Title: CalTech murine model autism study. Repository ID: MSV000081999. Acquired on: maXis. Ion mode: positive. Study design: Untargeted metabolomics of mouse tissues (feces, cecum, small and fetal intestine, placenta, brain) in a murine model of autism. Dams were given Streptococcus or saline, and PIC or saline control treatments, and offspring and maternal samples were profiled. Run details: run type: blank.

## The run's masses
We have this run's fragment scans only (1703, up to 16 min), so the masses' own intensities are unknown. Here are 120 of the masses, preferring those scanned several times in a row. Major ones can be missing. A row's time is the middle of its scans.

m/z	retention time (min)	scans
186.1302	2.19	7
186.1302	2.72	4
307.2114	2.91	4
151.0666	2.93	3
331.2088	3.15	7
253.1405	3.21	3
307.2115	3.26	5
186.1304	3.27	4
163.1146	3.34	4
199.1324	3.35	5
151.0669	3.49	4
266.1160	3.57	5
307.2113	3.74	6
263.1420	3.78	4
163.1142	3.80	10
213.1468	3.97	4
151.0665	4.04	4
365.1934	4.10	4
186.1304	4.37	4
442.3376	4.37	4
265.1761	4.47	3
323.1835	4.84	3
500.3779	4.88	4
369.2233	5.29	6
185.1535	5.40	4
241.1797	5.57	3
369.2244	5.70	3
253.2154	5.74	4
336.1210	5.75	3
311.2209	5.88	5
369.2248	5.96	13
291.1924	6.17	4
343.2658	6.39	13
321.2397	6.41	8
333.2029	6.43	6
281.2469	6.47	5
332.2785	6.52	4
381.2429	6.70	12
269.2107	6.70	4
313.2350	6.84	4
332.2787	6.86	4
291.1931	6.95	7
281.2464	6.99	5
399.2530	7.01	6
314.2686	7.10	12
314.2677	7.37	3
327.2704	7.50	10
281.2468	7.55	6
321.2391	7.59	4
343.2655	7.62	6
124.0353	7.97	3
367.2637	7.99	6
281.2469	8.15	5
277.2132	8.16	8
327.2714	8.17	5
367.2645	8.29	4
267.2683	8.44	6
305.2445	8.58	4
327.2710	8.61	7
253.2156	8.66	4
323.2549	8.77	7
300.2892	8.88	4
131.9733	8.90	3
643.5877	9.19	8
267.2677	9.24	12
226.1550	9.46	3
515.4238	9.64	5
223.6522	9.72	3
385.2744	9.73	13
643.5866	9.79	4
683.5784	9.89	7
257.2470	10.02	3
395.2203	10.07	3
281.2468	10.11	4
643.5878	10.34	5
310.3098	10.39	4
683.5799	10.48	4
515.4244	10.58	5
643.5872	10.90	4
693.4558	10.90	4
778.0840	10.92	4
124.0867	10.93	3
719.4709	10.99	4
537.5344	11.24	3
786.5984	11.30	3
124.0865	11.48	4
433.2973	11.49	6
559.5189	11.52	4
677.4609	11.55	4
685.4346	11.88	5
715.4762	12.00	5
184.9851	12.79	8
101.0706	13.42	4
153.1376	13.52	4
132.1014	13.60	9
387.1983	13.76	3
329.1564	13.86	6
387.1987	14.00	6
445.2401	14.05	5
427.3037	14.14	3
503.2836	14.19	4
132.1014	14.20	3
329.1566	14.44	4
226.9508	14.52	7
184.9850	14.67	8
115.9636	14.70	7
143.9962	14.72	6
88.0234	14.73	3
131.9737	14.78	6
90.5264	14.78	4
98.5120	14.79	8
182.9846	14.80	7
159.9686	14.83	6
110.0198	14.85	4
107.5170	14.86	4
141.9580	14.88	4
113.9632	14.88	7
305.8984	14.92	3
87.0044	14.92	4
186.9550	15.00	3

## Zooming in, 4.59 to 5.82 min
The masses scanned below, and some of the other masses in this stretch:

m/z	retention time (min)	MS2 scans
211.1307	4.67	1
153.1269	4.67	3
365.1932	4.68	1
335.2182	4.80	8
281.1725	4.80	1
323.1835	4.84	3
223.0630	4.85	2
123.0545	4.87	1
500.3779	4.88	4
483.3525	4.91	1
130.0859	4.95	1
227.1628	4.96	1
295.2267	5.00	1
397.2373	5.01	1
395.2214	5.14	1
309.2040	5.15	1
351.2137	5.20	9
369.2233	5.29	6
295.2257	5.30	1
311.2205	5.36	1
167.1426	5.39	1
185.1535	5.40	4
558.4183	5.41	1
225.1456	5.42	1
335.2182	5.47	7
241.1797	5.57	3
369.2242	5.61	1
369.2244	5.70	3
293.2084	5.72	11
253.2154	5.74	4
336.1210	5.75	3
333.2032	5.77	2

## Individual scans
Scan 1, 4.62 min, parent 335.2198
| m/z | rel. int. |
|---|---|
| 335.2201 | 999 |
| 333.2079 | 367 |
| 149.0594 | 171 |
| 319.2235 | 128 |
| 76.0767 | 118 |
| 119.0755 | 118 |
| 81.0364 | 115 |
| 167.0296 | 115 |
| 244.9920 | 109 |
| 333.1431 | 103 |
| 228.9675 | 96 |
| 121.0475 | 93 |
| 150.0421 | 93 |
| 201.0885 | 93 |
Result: Tentative composition C18H32NaO4+. The call may need more than this one scan.

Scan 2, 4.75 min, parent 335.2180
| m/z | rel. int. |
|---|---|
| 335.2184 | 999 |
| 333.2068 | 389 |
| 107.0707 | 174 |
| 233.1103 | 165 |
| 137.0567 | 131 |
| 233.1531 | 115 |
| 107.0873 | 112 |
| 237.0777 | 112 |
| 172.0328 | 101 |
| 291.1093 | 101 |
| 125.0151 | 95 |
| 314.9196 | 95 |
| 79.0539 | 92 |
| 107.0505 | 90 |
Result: Low-mass fragments fit 79.0539 C6H7+. No confident formula. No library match.

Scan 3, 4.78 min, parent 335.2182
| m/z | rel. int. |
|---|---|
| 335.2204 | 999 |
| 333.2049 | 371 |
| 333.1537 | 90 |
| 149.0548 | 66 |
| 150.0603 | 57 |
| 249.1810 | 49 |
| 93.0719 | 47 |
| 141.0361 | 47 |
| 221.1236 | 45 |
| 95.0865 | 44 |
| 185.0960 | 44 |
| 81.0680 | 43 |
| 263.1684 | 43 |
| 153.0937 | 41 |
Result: Low-mass fragments fit 95.0865 C7H11+. No confident formula. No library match.

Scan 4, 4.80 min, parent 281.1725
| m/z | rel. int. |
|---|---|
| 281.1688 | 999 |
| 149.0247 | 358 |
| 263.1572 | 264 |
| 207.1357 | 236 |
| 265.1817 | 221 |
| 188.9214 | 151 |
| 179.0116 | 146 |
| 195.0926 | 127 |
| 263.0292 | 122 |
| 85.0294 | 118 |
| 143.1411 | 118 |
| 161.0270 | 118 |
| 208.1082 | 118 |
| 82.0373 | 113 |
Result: Low-mass fragments fit 85.0294 C4H5O2+. No confident formula. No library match.

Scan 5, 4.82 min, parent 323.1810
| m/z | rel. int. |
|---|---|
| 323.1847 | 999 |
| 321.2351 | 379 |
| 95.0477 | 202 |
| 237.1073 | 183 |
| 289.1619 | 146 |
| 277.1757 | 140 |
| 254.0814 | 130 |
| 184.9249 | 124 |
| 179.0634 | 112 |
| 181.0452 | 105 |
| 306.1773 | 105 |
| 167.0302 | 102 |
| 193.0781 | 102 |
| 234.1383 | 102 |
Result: Mass differences fit CH2O2 to 277.1757. No confident formula. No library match.

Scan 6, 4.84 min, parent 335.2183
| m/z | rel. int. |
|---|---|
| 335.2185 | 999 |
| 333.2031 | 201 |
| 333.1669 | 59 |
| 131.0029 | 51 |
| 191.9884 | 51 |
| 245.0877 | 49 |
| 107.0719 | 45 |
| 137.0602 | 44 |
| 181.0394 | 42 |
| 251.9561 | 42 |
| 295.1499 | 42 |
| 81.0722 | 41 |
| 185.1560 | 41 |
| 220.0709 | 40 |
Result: No confident formula. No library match.

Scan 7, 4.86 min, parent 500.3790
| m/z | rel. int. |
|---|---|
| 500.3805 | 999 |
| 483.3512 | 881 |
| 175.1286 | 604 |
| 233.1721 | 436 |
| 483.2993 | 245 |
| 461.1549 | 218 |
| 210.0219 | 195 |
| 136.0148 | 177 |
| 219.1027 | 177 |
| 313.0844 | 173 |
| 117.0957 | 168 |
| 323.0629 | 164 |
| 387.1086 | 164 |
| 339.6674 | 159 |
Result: Mass differences fit NH3 to 483.3512. Fragment formulas: 483.3512 C24H51O9+, 219.1027 C13H15O3+. Tentatively PPG (8), CC(O)COC(C)COC(C)COC(C)COC(C)COC(C)COC(C)COC(C)CO or a related isomer (C24H50O9, [M+NH4]+). Much of the strong signal is not assigned to this ion.

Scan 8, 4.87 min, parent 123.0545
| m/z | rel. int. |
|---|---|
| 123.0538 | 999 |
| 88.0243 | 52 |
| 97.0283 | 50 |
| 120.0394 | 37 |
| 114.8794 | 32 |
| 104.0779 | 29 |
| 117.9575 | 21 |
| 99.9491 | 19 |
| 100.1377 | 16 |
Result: Tentative composition C6H7N2O+. A better scan would help confirm this.

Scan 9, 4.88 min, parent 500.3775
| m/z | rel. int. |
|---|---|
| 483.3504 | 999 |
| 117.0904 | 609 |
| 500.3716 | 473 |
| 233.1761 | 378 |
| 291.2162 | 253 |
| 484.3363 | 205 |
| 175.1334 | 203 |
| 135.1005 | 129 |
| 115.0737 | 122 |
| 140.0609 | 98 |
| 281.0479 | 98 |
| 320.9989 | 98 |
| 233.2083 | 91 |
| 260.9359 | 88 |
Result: Mass differences fit NH3 to 483.3504. Tentative composition C24H54NO9+. Another ion of the same compound would help confirm this.

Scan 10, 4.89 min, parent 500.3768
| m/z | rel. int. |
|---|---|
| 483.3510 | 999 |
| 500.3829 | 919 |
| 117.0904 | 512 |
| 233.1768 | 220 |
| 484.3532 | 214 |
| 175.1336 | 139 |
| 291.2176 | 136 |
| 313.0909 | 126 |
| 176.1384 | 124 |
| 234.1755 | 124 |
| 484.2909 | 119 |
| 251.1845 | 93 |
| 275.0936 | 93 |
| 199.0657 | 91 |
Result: Mass differences fit NH3 to 483.3510. Tentative composition C24H54NO9+. Another ion of the same compound would help confirm this.

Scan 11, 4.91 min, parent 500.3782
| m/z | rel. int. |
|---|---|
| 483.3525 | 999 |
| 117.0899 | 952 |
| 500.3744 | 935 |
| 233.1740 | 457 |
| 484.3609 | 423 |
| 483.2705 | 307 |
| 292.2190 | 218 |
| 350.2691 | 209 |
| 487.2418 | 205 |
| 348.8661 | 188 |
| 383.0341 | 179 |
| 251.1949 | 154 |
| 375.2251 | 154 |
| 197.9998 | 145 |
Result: Mass differences fit NH3 to 483.3525. Assigned ions: 483.3525 C24H51O9+, 233.1740 C12H25O4+, 117.0899 C6H13O2+. Tentatively PPG (8), CC(O)COC(C)COC(C)COC(C)COC(C)COC(C)COC(C)COC(C)CO or a related isomer (C24H50O9, [M+NH4]+).

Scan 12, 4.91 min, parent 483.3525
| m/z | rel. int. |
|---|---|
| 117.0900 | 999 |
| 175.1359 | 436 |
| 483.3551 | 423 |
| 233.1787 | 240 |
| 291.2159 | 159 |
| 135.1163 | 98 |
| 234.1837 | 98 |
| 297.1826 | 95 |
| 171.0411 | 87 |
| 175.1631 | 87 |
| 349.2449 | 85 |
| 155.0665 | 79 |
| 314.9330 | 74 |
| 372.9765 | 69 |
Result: Comes out with scan 7, and together they fit one molecule, C24H50O9, as [M+NH4]+ there and [M+H]+ here. Assigned product ions: 291.2159 C15H31O5+, 135.1163 C10H15+, 117.0900 C6H13O2+. Likely PPG (8), CC(O)COC(C)COC(C)COC(C)COC(C)COC(C)COC(C)COC(C)CO (C24H50O9, [M+H]+). Likely class: Organooxygen compounds.
Possible structures for C24H50O9 [M+H]+ (probability):
- PPG (8), CC(O)COC(C)COC(C)COC(C)COC(C)COC(C)COC(C)COC(C)CO: 0.83
- other: 0.17

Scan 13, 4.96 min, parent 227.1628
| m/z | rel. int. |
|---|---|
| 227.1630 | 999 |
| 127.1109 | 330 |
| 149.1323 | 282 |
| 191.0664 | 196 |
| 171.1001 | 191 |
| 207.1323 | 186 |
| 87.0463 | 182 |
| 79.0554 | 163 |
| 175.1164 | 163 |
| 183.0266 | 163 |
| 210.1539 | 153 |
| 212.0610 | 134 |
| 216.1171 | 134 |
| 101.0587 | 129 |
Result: Mass differences fit C4H8 to 171.1001. Tentative composition C13H23O3+. The call may need more than this one scan.

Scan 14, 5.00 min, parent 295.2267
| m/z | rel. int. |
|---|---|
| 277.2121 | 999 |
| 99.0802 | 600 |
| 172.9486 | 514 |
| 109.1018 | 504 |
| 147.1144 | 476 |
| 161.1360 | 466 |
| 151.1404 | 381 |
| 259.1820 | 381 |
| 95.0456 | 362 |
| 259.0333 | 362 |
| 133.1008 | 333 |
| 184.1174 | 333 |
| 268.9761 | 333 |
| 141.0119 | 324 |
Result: Low-mass fragments fit 133.1008 C10H13+, 109.1018 C8H13+. No confident formula. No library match.

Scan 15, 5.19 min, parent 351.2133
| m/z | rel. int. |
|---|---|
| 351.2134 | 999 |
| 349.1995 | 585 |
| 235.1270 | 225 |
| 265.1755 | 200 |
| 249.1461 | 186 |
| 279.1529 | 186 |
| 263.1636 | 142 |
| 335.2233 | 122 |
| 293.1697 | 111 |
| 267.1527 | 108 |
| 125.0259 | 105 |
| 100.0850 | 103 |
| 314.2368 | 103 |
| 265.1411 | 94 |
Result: No confident formula. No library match.

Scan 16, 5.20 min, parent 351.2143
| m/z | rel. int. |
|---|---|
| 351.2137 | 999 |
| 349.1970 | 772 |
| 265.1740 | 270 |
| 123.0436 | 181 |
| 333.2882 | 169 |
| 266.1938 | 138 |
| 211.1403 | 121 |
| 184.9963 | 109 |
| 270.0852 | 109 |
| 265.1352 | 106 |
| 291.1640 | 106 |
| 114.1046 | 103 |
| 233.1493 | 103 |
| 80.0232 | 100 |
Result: Low-mass fragments fit 80.0232 C3H2N3+. No confident formula. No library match.

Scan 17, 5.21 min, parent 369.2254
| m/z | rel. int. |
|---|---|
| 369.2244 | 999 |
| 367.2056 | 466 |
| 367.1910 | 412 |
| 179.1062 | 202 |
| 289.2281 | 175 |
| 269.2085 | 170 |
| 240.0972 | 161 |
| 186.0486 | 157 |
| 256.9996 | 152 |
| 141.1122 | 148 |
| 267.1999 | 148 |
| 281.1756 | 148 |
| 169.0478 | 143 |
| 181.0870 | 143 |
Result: No confident formula. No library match.

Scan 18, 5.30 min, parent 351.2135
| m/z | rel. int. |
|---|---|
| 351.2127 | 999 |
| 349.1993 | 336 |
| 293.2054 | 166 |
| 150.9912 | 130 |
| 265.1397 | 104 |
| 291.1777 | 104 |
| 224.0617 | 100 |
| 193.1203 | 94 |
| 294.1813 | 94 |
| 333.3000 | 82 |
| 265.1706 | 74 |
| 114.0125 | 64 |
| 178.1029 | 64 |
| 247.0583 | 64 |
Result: No confident formula. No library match.

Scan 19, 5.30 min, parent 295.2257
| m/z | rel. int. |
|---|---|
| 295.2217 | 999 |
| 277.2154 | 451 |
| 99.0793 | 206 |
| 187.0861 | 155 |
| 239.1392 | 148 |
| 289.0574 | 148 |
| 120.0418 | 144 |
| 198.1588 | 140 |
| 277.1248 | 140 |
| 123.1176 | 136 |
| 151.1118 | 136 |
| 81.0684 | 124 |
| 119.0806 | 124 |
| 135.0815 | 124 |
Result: Mass differences fit H2O to 277.2154. Low-mass fragments fit 123.1176 C9H15+. No confident formula. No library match.

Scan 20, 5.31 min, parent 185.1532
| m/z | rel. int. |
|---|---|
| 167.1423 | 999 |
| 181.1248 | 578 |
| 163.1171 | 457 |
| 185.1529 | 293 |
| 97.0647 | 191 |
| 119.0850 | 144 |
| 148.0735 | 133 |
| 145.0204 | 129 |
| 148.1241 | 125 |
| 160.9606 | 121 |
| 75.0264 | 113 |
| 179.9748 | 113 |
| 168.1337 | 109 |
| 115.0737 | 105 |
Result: Mass differences fit H2O to 167.1423. Ion C11H21O2+, likely [M+H]+ of C11H20O2; structure open.

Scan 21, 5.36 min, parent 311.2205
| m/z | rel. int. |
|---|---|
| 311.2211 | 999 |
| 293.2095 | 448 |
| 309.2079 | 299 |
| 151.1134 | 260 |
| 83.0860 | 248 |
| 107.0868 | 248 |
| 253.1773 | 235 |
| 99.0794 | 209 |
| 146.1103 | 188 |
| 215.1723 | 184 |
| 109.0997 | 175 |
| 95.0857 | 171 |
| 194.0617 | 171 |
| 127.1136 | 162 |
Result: Mass differences fit H2O to 293.2095. Assigned product ions: 293.2095 C18H29O3+, 253.1773 C15H25O3+, 99.0794 C6H11O+, 83.0860 C6H11+. Tentative composition C18H31O4+.

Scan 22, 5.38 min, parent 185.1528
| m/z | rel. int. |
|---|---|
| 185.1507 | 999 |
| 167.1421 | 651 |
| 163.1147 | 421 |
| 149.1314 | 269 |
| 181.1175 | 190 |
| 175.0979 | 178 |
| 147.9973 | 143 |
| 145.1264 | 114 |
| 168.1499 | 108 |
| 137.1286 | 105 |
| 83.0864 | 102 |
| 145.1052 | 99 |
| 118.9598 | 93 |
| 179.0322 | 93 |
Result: Mass differences fit H2O to 167.1421, 2 H2O to 149.1314. Low-mass fragments fit 83.0864 C6H11+. No confident formula. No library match.

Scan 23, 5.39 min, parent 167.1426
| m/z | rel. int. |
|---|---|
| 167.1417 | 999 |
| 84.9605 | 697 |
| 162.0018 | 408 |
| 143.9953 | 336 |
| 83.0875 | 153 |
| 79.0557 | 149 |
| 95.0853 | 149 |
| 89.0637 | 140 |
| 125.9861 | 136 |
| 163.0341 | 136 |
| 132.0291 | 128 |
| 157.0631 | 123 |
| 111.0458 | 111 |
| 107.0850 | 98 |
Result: Assigned product ions: 107.0850 C8H11+, 95.0853 C7H11+. Ion C11H19O+, likely [M+H]+ of C11H18O; structure open. Much of the strong signal is not assigned to this ion.

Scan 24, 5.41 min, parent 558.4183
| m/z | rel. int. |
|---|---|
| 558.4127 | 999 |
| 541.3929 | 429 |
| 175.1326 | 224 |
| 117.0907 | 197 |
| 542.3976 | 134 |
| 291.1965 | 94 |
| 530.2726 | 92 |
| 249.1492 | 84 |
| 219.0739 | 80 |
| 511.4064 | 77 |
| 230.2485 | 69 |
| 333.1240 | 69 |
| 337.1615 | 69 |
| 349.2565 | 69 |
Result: Mass differences fit NH3 to 541.3929. No confident formula. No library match.

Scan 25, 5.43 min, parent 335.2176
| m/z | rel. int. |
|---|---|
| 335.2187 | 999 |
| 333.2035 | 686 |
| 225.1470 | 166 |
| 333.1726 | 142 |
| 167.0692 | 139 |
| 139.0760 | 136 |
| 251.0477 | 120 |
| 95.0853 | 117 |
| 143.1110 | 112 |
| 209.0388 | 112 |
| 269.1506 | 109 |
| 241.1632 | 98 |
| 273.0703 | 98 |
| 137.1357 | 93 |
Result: Tentative composition C18H32NaO4+. Another ion of the same compound would help confirm this.

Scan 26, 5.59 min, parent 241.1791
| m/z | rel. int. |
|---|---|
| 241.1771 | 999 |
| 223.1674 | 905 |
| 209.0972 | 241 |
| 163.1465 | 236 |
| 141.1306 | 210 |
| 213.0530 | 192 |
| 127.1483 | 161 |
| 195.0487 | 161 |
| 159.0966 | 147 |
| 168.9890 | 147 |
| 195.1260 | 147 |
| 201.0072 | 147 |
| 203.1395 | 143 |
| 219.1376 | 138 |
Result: Mass differences fit H2O to 223.1674. Assigned ions: 223.1674 C14H23O2+, 163.1465 C12H19+, 127.1483 C9H19+. Tentative composition C14H25O3+.

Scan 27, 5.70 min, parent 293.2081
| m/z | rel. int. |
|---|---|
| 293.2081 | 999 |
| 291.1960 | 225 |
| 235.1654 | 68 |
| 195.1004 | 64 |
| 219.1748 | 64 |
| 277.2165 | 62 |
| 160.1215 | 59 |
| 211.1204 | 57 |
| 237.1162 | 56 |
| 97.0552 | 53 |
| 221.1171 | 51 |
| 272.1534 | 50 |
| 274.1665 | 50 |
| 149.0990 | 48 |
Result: No confident formula. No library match.

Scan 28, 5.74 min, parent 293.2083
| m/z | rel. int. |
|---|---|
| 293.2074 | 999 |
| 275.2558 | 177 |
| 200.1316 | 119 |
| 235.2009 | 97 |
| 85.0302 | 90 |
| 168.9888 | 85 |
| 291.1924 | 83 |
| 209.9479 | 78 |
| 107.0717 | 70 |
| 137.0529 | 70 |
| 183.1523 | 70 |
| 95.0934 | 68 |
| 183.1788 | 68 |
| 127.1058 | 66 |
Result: Tentative composition C16H30NaO3+. Another ion of the same compound would help confirm this.

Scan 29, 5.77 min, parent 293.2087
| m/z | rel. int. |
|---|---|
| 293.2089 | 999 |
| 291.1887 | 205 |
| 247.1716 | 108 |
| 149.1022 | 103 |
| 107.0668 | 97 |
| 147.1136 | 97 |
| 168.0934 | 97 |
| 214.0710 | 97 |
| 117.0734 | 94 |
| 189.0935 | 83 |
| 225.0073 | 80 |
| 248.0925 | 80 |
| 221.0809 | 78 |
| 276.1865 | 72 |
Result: Tentative composition C16H30NaO3+. Another ion of the same compound would help confirm this.

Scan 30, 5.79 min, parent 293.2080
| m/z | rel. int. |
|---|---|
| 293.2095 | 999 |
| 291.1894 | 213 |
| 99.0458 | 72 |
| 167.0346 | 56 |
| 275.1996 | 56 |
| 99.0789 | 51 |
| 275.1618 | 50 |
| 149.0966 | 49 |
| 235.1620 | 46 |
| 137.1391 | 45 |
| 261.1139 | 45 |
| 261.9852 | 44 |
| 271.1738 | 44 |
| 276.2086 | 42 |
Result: Tentative composition C16H30NaO3+. Another ion of the same compound would help confirm this.

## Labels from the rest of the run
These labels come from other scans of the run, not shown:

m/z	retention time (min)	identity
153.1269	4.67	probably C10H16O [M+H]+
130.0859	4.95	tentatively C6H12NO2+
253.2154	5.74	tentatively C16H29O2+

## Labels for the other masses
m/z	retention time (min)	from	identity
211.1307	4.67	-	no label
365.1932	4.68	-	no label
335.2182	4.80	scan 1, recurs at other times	tentatively C18H32NaO4+ (perhaps background, or a peak's tail)
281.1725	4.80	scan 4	no label
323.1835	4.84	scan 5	no label
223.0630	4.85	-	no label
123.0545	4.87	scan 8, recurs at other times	tentatively C6H7N2O+ (perhaps background, or a peak's tail)
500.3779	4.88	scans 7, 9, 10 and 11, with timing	probably [M+NH4]+ of the molecule that gives 483.3525 (likely PPG (8)), usually a lab contaminant
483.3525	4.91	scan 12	likely PPG (8), C24H50O9 [M+H]+, usually a lab contaminant
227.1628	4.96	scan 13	tentatively C13H23O3+
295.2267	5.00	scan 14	no label
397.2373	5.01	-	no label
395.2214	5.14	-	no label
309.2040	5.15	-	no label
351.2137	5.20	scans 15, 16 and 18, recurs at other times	no label (perhaps background, or a peak's tail)
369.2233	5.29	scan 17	no label
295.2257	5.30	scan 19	no label
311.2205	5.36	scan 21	tentatively C18H31O4+
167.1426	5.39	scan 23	probably C11H18O [M+H]+ (the spectrum may be mixed)
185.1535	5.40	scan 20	probably C11H20O2 [M+H]+
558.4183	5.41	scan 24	no label
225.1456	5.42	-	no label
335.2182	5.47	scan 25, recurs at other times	tentatively C18H32NaO4+ (perhaps background, or a peak's tail)
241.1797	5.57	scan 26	tentatively C14H25O3+
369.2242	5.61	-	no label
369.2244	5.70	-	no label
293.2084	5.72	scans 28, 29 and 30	tentatively C16H30NaO3+
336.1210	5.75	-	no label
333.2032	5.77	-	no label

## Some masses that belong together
- At 4.91 min, 2 masses probably come from one molecule, likely PPG (8) (C24H50O9), usually a lab contaminant: 483.3525 [M+H]+ and 500.3779 [M+NH4]+.